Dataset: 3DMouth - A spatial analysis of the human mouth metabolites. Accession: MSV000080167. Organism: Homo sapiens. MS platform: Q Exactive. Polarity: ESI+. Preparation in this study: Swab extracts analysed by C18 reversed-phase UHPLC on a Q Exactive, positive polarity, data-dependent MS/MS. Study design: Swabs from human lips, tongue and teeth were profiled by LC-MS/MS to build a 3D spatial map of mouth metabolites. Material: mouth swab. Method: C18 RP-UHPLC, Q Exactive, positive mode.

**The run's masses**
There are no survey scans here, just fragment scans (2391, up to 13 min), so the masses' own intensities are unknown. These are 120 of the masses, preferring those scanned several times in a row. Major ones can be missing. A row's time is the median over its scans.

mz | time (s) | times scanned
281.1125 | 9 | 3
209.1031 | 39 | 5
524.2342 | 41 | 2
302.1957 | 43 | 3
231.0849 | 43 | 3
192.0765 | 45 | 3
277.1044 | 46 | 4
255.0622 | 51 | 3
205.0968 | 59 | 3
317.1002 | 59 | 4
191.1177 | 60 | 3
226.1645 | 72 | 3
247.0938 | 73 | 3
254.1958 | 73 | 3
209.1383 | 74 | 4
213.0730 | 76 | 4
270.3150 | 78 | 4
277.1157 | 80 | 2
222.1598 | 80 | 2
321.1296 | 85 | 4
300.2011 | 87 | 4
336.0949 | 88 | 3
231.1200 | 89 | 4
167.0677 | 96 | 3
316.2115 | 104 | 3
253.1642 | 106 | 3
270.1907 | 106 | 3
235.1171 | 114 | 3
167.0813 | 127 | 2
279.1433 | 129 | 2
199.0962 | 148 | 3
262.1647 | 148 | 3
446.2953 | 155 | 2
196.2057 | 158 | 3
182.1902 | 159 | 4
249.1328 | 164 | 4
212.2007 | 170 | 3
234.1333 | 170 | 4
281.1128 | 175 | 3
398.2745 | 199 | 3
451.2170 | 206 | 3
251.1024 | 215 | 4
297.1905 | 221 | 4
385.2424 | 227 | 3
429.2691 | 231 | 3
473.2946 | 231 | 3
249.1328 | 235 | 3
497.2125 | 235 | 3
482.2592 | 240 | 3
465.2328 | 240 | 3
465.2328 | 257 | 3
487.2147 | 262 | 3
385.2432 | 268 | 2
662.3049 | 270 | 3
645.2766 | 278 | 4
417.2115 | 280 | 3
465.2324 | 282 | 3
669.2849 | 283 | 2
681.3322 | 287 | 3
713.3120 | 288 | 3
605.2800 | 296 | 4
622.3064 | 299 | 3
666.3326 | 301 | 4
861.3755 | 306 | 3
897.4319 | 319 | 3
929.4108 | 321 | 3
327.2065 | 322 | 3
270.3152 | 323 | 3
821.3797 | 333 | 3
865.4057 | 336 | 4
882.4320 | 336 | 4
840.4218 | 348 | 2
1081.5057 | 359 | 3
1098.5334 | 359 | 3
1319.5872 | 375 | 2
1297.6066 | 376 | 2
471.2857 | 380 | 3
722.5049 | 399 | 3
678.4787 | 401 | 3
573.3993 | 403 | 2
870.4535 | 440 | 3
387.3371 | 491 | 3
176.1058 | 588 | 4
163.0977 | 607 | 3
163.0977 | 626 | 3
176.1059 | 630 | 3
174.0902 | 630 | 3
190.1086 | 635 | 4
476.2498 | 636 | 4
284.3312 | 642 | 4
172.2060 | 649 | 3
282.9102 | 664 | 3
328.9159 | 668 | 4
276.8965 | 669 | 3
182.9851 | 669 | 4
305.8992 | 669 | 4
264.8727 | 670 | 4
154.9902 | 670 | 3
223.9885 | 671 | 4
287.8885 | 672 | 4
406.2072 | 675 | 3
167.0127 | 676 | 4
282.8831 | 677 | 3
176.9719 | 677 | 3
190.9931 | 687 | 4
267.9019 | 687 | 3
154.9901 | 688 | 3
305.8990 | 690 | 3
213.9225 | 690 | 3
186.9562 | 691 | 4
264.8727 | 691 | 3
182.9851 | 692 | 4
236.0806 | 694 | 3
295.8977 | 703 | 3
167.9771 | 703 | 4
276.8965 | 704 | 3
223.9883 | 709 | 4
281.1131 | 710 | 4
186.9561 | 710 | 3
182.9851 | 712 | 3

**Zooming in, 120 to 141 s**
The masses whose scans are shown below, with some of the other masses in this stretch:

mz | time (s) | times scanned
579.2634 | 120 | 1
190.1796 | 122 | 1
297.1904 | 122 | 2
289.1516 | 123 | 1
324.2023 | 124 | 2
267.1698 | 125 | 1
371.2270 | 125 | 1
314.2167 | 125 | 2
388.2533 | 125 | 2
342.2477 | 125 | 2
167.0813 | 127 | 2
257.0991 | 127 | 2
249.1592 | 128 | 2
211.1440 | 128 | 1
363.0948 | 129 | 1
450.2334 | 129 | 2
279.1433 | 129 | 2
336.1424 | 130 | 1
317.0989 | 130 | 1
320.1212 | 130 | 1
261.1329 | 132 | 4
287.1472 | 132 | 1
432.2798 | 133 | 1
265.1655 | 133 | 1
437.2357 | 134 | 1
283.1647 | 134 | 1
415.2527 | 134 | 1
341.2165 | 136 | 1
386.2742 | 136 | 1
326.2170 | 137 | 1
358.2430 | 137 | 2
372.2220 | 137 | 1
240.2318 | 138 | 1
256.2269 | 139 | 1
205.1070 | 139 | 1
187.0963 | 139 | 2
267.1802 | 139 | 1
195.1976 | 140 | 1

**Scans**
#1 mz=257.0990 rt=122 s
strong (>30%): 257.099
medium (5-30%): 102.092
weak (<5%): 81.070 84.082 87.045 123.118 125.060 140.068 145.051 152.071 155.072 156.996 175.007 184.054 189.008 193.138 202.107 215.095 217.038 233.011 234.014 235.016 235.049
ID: Ion formula C10H18NaO6+; adduct and structure open. This ion alone may not settle the call.

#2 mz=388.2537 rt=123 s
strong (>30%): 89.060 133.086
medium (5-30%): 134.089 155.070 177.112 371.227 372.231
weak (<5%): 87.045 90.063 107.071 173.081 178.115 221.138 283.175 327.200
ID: Likely Octaethylene glycol, OCCOCCOCCOCCOCCOCCOCCOCCO (C16H34O9, [M+NH4]+).
Annotated peaks:
- 371.227 C16H35O9+ (loss of NH3)
- 177.112 C8H17O4+ (*CCOCCOCCOCCO)
- 133.086 C6H13O3+ (*CCOCCOCCO)
- 89.060 C4H9O2+ (*CCOCCO)
Ranked candidates for C16H34O9 [M+NH4]+:
- Octaethylene glycol, OCCOCCOCCOCCOCCOCCOCCOCCO: 0.89
- none of these: 0.11

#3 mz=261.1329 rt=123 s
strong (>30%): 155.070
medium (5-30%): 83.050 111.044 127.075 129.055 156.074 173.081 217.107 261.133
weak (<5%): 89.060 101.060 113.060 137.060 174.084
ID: Likely magnesium adduct ion: MgC12H19N3O2+.

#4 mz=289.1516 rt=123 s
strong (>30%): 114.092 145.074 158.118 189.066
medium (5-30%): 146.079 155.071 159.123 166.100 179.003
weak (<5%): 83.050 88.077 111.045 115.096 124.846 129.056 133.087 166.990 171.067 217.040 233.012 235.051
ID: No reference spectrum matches. Formula candidates: C16H21N2O3+ 0.10.

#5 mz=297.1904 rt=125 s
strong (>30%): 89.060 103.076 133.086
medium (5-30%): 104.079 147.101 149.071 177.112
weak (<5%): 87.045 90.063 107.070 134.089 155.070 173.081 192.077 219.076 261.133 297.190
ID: [M+H]+ of C13H28O7; a weak lead is hexaethylene glycol monomethyl ether, COCCOCCOCCOCCOCCOCCO or something close to it.
Annotated peaks:
- 297.190 C13H29O7+ precursor
- 177.112 C8H17O4+ (loss of C5H12O3)
- 147.101 C7H15O3+ (loss of C6H14O4)
- 133.086 C6H13O3+ (loss of C7H16O4)
- 103.076 C5H11O2+ (loss of C8H18O5)
- 89.060 C4H9O2+
Ranked candidates for C13H28O7 [M+H]+:
- hexaethylene glycol monomethyl ether, COCCOCCOCCOCCOCCOCCO: 0.45
- none of these: 0.55

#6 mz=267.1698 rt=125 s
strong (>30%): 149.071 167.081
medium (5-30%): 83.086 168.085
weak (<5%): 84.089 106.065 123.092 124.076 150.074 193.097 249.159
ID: Best ion formula, uncertain: C14H23N2O3+.
Annotated peaks:
- 167.081 C8H11N2O2+ (loss of C6H12O)
- 149.071 C8H9N2O+ (loss of C6H14O2)
- 83.086 C6H11+ (loss of C8H12N2O3)

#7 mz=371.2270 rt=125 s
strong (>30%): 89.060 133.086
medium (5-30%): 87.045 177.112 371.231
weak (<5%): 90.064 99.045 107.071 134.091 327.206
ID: Appears at about the same time as scan 2, and together they fit one molecule, C16H34O9, as [M+NH4]+ there and [M+H]+ here. Octaethylene glycol, OCCOCCOCCOCCOCCOCCOCCOCCO; C16H34O9, [M+H]+. No standard was run.
Annotated peaks:
- 371.231 C16H35O9+ precursor
- 177.112 C8H17O4+ (*CCOCCOCCOCCO)
- 133.086 C6H13O3+ (*CCOCCOCCO)
- 89.060 C4H9O2+ (*CCOCCO)
- 87.045 C4H7O2+
Ranked candidates for C16H34O9 [M+H]+:
- Octaethylene glycol, OCCOCCOCCOCCOCCOCCOCCOCCO: 0.92
- none of these: 0.08

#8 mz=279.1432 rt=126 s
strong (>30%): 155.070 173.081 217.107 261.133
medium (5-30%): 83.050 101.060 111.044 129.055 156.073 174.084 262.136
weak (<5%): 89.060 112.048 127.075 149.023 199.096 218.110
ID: [M+H]+ of C12H22O7; a weak lead is O=C(CCCCC(=O)OCCOCCO)OCCO or something close to it. Class: Fatty Acyls.
Annotated peaks:
- 261.133 C12H21O6+ (loss of H2O)
- 217.107 C10H17O5+ (loss of C2H6O2)
- 129.055 C6H9O3+ (loss of C6H14O4)
- 111.044 C6H7O2+
- 101.060 C5H9O2+ (loss of C7H14O5)
- 89.060 C4H9O2+ (loss of C8H14O5)
- 83.050 C5H7O+ (loss of C7H16O6)
Ranked candidates for C12H22O7 [M+H]+:
- O=C(CCCCC(=O)OCCOCCO)OCCO: 0.27
- 6-[2-[2-(2-hydroxyethoxy)ethoxy]ethoxy]-6-oxohexanoic acid, O=C(O)CCCCC(=O)OCCOCCOCCO: 0.03
- none of these: 0.70

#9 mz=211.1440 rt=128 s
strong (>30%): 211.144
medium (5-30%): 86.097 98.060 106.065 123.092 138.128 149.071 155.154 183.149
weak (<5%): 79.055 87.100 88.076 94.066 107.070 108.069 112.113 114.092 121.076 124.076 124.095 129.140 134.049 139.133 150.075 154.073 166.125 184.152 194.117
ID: C11H19N2O2+; most likely C11H18N2O2 as [M+H]+. No structure assigned.
Annotated peaks:
- 211.144 C11H19N2O2+ precursor
- 194.117 C11H16NO2+ (loss of NH3)
- 183.149 C10H19N2O+ (loss of CO)
- 155.154 C9H19N2+ (loss of C2O2)
- 149.071 C8H9N2O+
- 138.128 C9H16N+ (loss of C2H3NO2)
- 124.076 C7H10NO+ (loss of C4H9NO)
- 123.092 C7H11N2+ (loss of C4H8O2)
- 121.076 C7H9N2+ (loss of C4H10O2)
- 114.092 C6H12NO+ (loss of C5H7NO)
- 106.065 C7H8N+ (loss of C4H11NO2)
- 98.060 C5H8NO+ (loss of C6H11NO)
- 88.076 C4H10NO+ (loss of C7H9NO)
- 86.097 C5H12N+ (loss of C6H7NO2)
- 79.055 C6H7+ (loss of C5H12N2O2)
Ranked candidates for C11H18N2O2 [M+H]+:
- Cyclo(proline-leucine), CC(C)CC1NC(=O)C2CCCN2C1=O: 0.14
- none of these: 0.86

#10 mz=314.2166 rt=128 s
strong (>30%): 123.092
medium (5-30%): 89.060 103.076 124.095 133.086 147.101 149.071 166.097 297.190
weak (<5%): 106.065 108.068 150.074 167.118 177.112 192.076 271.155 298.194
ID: Comes out with scan 5, and the two masses fit one molecule, C13H28O7, as [M+H]+ there and [M+NH4]+ here. So this ion is probably C13H32NO7+.

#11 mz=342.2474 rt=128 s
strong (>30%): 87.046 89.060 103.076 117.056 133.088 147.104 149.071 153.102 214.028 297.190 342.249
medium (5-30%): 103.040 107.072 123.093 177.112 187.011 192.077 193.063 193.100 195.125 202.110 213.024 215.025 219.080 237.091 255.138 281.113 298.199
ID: Best ion formula, uncertain: C15H36NO7+. This scan alone may not settle the call.
Annotated peaks:
- 342.249 C15H36NO7+ precursor
- 297.190 C13H29O7+ (loss of C2H7N)
- 177.112 C8H17O4+
- 147.104 C7H15O3+
- 133.088 C6H13O3+
- 117.056 C5H9O3+
- 107.072 C4H11O3+
- 103.076 C5H11O2+
- 103.040 C4H7O3+
- 89.060 C4H9O2+
- 87.046 C4H7O2+

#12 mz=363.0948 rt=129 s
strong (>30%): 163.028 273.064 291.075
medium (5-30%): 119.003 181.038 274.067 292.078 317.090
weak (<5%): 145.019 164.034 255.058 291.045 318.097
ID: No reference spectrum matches. Formula candidates: C16H19N4O2S2+ 0.25. Mass differences fit CH2O2 to 317.090.

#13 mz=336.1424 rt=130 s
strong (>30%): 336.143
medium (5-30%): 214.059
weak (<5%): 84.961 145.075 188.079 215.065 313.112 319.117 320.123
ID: C16H19N5NaO2+; most likely C16H19N5O2 as [M+Na]+. No structure assigned.
Annotated peaks:
- 336.143 C16H19N5NaO2+ precursor
- 319.117 C16H16N4NaO2+ (loss of NH3)
- 214.059 C9H9N3NaO2+ (loss of C7H10N2)
- 188.079 C8H11N3NaO+ (loss of C8H8N2O)

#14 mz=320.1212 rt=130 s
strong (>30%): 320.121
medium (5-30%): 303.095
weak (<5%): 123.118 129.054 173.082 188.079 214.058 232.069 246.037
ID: C13H19N3NaO5+; most likely C13H19N3O5 as [M+Na]+. No structure assigned.
Annotated peaks:
- 320.121 C13H19N3NaO5+ precursor
- 303.095 C13H16N2NaO5+ (loss of NH3)
- 246.037 C10H9NNaO5+ (loss of C3H10N2)
- 232.069 C9H11N3NaO3+ (loss of C4H8O2)
- 214.058 C9H9N3NaO2+ (loss of C4H10O3)
- 188.079 C8H11N3NaO+ (loss of C5H8O4)
- 123.118 C9H15+ (loss of C4H4N3NaO5)

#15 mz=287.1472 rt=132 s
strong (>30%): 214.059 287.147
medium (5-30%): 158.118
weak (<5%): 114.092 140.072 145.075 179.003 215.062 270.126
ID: Best ion formula, uncertain: C13H20N4NaO2+. This ion alone may not settle the call.
Annotated peaks:
- 287.147 C13H20N4NaO2+ precursor
- 214.059 C9H9N3NaO2+ (loss of C4H11N)
- 158.118 C8H16NO2+ (loss of C5H4N3Na)
- 114.092 C6H12NO+ (loss of C7H8N3NaO)

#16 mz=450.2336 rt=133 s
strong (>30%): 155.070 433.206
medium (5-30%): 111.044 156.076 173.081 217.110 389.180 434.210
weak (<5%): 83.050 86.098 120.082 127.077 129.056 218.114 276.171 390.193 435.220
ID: Likely 1,4,7,14,17,20-hexaoxacyclohexacosane-8,13,21,26-tetrone, O=C1CCCCC(=O)OCCOCCOC(=O)CCCCC(=O)OCCOCCO1 (C20H32O10, [M+NH4]+). Class: Carboxylic acids and derivatives.
Annotated peaks:
- 433.206 C20H33O10+ (loss of NH3)
- 389.180 C18H29O9+ (loss of C2H7NO)
- 129.056 C6H9O3+
- 127.077 C7H11O2+
- 111.044 C6H7O2+
- 83.050 C5H7O+
Ranked candidates for C20H32O10 [M+NH4]+:
- 1,4,7,14,17,20-hexaoxacyclohexacosane-8,13,21,26-tetrone, O=C1CCCCC(=O)OCCOCCOC(=O)CCCCC(=O)OCCOCCO1: 0.74
- none of these: 0.26

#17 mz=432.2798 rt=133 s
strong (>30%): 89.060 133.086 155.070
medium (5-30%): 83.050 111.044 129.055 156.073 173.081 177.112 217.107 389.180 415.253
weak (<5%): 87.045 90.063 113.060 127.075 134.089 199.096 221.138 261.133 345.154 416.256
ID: [M+NH4]+ of C18H38O10; best candidate, uncertain: Nonaethylene glycol, OCCOCCOCCOCCOCCOCCOCCOCCOCCO. Class: Organooxygen compounds.
Annotated peaks:
- 415.253 C18H39O10+ (loss of NH3)
- 217.107 C10H17O5+
- 177.112 C8H17O4+
- 133.086 C6H13O3+
- 129.055 C6H9O3+
- 127.075 C7H11O2+
- 111.044 C6H7O2+
- 89.060 C4H9O2+
- 83.050 C5H7O+
Ranked candidates for C18H38O10 [M+NH4]+:
- Nonaethylene glycol, OCCOCCOCCOCCOCCOCCOCCOCCOCCO: 0.59
- none of these: 0.41

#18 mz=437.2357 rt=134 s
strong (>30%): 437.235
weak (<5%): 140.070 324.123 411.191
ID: Comes out with scan 17, and together they fit one molecule, C18H38O10, as [M+NH4]+ there and [M+Na]+ here. That would make the ion C18H38NaO10+.

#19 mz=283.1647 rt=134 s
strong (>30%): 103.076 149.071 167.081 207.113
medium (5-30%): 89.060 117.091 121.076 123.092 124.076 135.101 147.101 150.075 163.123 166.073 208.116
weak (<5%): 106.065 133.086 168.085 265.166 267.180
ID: Best ion formula, uncertain: C14H23N2O4+. Class: Benzene and substituted derivatives.
Annotated peaks:
- 207.113 C11H15N2O2+ (loss of C3H8O2)
- 167.081 C8H11N2O2+ (loss of C6H12O2)
- 163.123 C10H15N2+ (loss of C4H8O4)
- 149.071 C8H9N2O+ (loss of C6H14O3)
- 147.101 C7H15O3+ (loss of C7H8N2O)
- 135.101 C6H15O3+ (loss of C8H8N2O)
- 124.076 C7H10NO+ (loss of C7H13NO3)
- 123.092 C7H11N2+ (loss of C7H12O4)
- 121.076 C7H9N2+ (loss of C7H14O4)
- 117.091 C6H13O2+ (loss of C8H10N2O2)
- 103.076 C5H11O2+ (loss of C9H12N2O2)

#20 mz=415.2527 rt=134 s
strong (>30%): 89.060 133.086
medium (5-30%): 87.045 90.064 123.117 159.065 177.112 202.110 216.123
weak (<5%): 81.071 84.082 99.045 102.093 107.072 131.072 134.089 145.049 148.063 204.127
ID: Comes out with scan 17, and the two masses fit one molecule, C18H38O10, as [M+NH4]+ there and [M+H]+ here. Likely Nonaethylene glycol, OCCOCCOCCOCCOCCOCCOCCOCCOCCO (C18H38O10, [M+H]+). Class: Organooxygen compounds.
Annotated peaks:
- 177.112 C8H17O4+ (*CCOCCOCCOCCO)
- 159.065 C7H11O4+
- 133.086 C6H13O3+ (*CCOCCOCCO)
- 123.117 C9H15+
- 89.060 C4H9O2+ (*CCOCCO)
- 87.045 C4H7O2+
Ranked candidates for C18H38O10 [M+H]+:
- Nonaethylene glycol, OCCOCCOCCOCCOCCOCCOCCOCCOCCO: 0.86
- none of these: 0.14

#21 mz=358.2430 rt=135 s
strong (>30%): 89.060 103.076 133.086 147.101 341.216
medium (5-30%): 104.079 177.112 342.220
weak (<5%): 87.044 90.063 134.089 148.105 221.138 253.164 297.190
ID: Likely COCCOCCOCCOCCOCCOCCOCCO (C15H32O8, [M+NH4]+). Class: Organooxygen compounds.
Annotated peaks:
- 341.216 C15H33O8+ (loss of NH3)
- 177.112 C8H17O4+
- 147.101 C7H15O3+ (*CCOCCOCCOC)
- 133.086 C6H13O3+
- 103.076 C5H11O2+ (*CCOCCOC)
- 89.060 C4H9O2+
Ranked candidates for C15H32O8 [M+NH4]+:
- COCCOCCOCCOCCOCCOCCOCCO: 0.76
- none of these: 0.24

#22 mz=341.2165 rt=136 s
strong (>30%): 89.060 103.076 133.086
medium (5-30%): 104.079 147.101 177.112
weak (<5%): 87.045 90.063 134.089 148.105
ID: [M+H]+ of C15H32O8; a weak lead is COCCOCCOCCOCCOCCOCCOCCO or something close to it. Class: Organooxygen compounds.
Annotated peaks:
- 177.112 C8H17O4+ (loss of C7H16O4)
- 147.101 C7H15O3+ (loss of C8H18O5)
- 133.086 C6H13O3+
- 103.076 C5H11O2+
- 89.060 C4H9O2+
Ranked candidates for C15H32O8 [M+H]+:
- COCCOCCOCCOCCOCCOCCOCCO: 0.41
- none of these: 0.59

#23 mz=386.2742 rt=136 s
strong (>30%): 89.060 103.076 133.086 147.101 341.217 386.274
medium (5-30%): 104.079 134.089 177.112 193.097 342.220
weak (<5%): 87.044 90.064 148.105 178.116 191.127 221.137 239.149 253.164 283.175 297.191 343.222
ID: Best ion formula, uncertain: C17H40NO8+.
Annotated peaks:
- 386.274 C17H40NO8+ precursor
- 341.217 C15H33O8+ (loss of C2H7N)
- 297.191 C13H29O7+ (loss of C4H11NO)
- 253.164 C11H25O6+ (loss of C6H15NO2)
- 177.112 C8H17O4+
- 147.101 C7H15O3+
- 133.086 C6H13O3+
- 103.076 C5H11O2+
- 89.060 C4H9O2+
- 87.044 C4H7O2+

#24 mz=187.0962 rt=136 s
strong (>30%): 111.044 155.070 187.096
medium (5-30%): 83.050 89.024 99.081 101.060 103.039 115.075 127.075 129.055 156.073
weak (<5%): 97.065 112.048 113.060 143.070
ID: C9H15O4+; most likely C9H14O4 as [M+H]+. No structure assigned.
Annotated peaks:
- 187.096 C9H15O4+ precursor
- 129.055 C6H9O3+ (loss of C3H6O)
- 127.075 C7H11O2+ (loss of C2H4O2)
- 115.075 C6H11O2+ (loss of C3H4O2)
- 111.044 C6H7O2+ (loss of C3H8O2)
- 103.039 C4H7O3+ (loss of C5H8O)
- 101.060 C5H9O2+ (loss of C4H6O2)
- 99.081 C6H11O+ (loss of C3H4O3)
- 89.024 C3H5O3+ (loss of C6H10O)
- 83.050 C5H7O+ (loss of C4H8O3)

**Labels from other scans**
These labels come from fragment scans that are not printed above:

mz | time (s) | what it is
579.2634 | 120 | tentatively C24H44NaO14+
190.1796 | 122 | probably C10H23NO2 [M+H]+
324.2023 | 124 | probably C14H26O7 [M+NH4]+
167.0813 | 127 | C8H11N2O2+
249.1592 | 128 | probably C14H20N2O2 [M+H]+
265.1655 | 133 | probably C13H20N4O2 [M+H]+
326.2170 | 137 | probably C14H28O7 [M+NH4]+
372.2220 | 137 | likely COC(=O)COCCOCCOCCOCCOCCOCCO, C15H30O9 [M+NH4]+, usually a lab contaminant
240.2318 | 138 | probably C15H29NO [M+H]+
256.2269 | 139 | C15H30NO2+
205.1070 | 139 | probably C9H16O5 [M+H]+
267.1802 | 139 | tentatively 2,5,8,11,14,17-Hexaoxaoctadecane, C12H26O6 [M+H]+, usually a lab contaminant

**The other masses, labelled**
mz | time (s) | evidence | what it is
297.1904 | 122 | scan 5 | tentatively hexaethylene glycol monomethyl ether or an isomer, C13H28O7 [M+H]+, usually a lab contaminant
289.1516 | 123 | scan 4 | no label
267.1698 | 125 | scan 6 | tentatively C14H23N2O3+
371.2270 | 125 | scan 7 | Octaethylene glycol, C16H34O9 [M+H]+, usually a lab contaminant
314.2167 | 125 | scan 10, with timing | probably [M+NH4]+ of the molecule that gives 297.1904 (tentatively hexaethylene glycol monomethyl ether or an isomer), usually a lab contaminant
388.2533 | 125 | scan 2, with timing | probably [M+NH4]+ of the molecule that gives 371.2270 (Octaethylene glycol), usually a lab contaminant
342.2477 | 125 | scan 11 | tentatively C15H36NO7+, in a PEG-type series, so probably a contaminant
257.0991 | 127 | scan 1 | probably C10H18NaO6+
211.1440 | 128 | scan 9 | probably C11H18N2O2 [M+H]+
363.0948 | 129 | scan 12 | no label
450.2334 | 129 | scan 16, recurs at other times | likely 1,4,7,14,17,20-hexaoxacyclohexacosane-8,13,21,26-tetrone, C20H32O10 [M+NH4]+, usually a lab contaminant (perhaps background, or a peak's tail)
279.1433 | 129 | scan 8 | tentatively O=C(CCCCC(=O)OCCOCCO)OCCO or an isomer, C12H22O7 [M+H]+, usually a lab contaminant
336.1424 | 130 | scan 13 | probably C16H19N5O2 [M+Na]+
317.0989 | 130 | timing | probably [M+K]+ of the molecule that gives 279.1433 (tentatively O=C(CCCCC(=O)OCCOCCO)OCCO or an isomer), usually a lab contaminant
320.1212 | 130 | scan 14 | probably C13H19N3O5 [M+Na]+
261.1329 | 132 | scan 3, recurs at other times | probably a magnesium adduct ion (perhaps background, or a peak's tail)
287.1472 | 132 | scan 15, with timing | probably [M+Na]+ of the molecule that gives 265.1655 (C13H20N4O2)
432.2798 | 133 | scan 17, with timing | probably [M+NH4]+ of the molecule that gives 415.2527 (likely Nonaethylene glycol), usually a lab contaminant
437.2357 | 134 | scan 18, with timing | probably [M+Na]+ of the molecule that gives 415.2527 (likely Nonaethylene glycol), usually a lab contaminant
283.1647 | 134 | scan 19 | tentatively C14H23N2O4+
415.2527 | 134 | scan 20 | likely Nonaethylene glycol, C18H38O10 [M+H]+, usually a lab contaminant
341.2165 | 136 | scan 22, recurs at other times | tentatively COCCOCCOCCOCCOCCOCCOCCO or an isomer, C15H32O8 [M+H]+, usually a lab contaminant (perhaps background, or a peak's tail)
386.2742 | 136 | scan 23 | tentatively C17H40NO8+, in a PEG-type series, so probably a contaminant
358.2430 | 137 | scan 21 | likely COCCOCCOCCOCCOCCOCCOCCO, C15H32O8 [M+NH4]+, usually a lab contaminant
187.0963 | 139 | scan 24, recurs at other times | probably C9H14O4 [M+H]+ (perhaps background, or a peak's tail)
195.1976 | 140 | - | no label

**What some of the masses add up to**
- At 122 s, 2 masses probably come from one molecule, tentatively hexaethylene glycol monomethyl ether or an isomer (C13H28O7), usually a lab contaminant: 297.1904 [M+H]+ and 314.2167 [M+NH4]+.
- At 125 s, 2 masses probably come from one molecule, Octaethylene glycol (C16H34O9), usually a lab contaminant: 371.2270 [M+H]+ and 388.2533 [M+NH4]+.
- At 129 s, 2 masses probably come from one molecule, tentatively O=C(CCCCC(=O)OCCOCCO)OCCO or an isomer (C12H22O7), usually a lab contaminant: 279.1433 [M+H]+ and 317.0989 [M+K]+.
- At 133 s, 2 masses probably come from one molecule, C13H20N4O2: 265.1655 [M+H]+ and 287.1472 [M+Na]+.
- At 134 s, 3 masses probably come from one molecule, likely Nonaethylene glycol (C18H38O10), usually a lab contaminant: 415.2527 [M+H]+, 437.2357 [M+Na]+ and 432.2798 [M+NH4]+.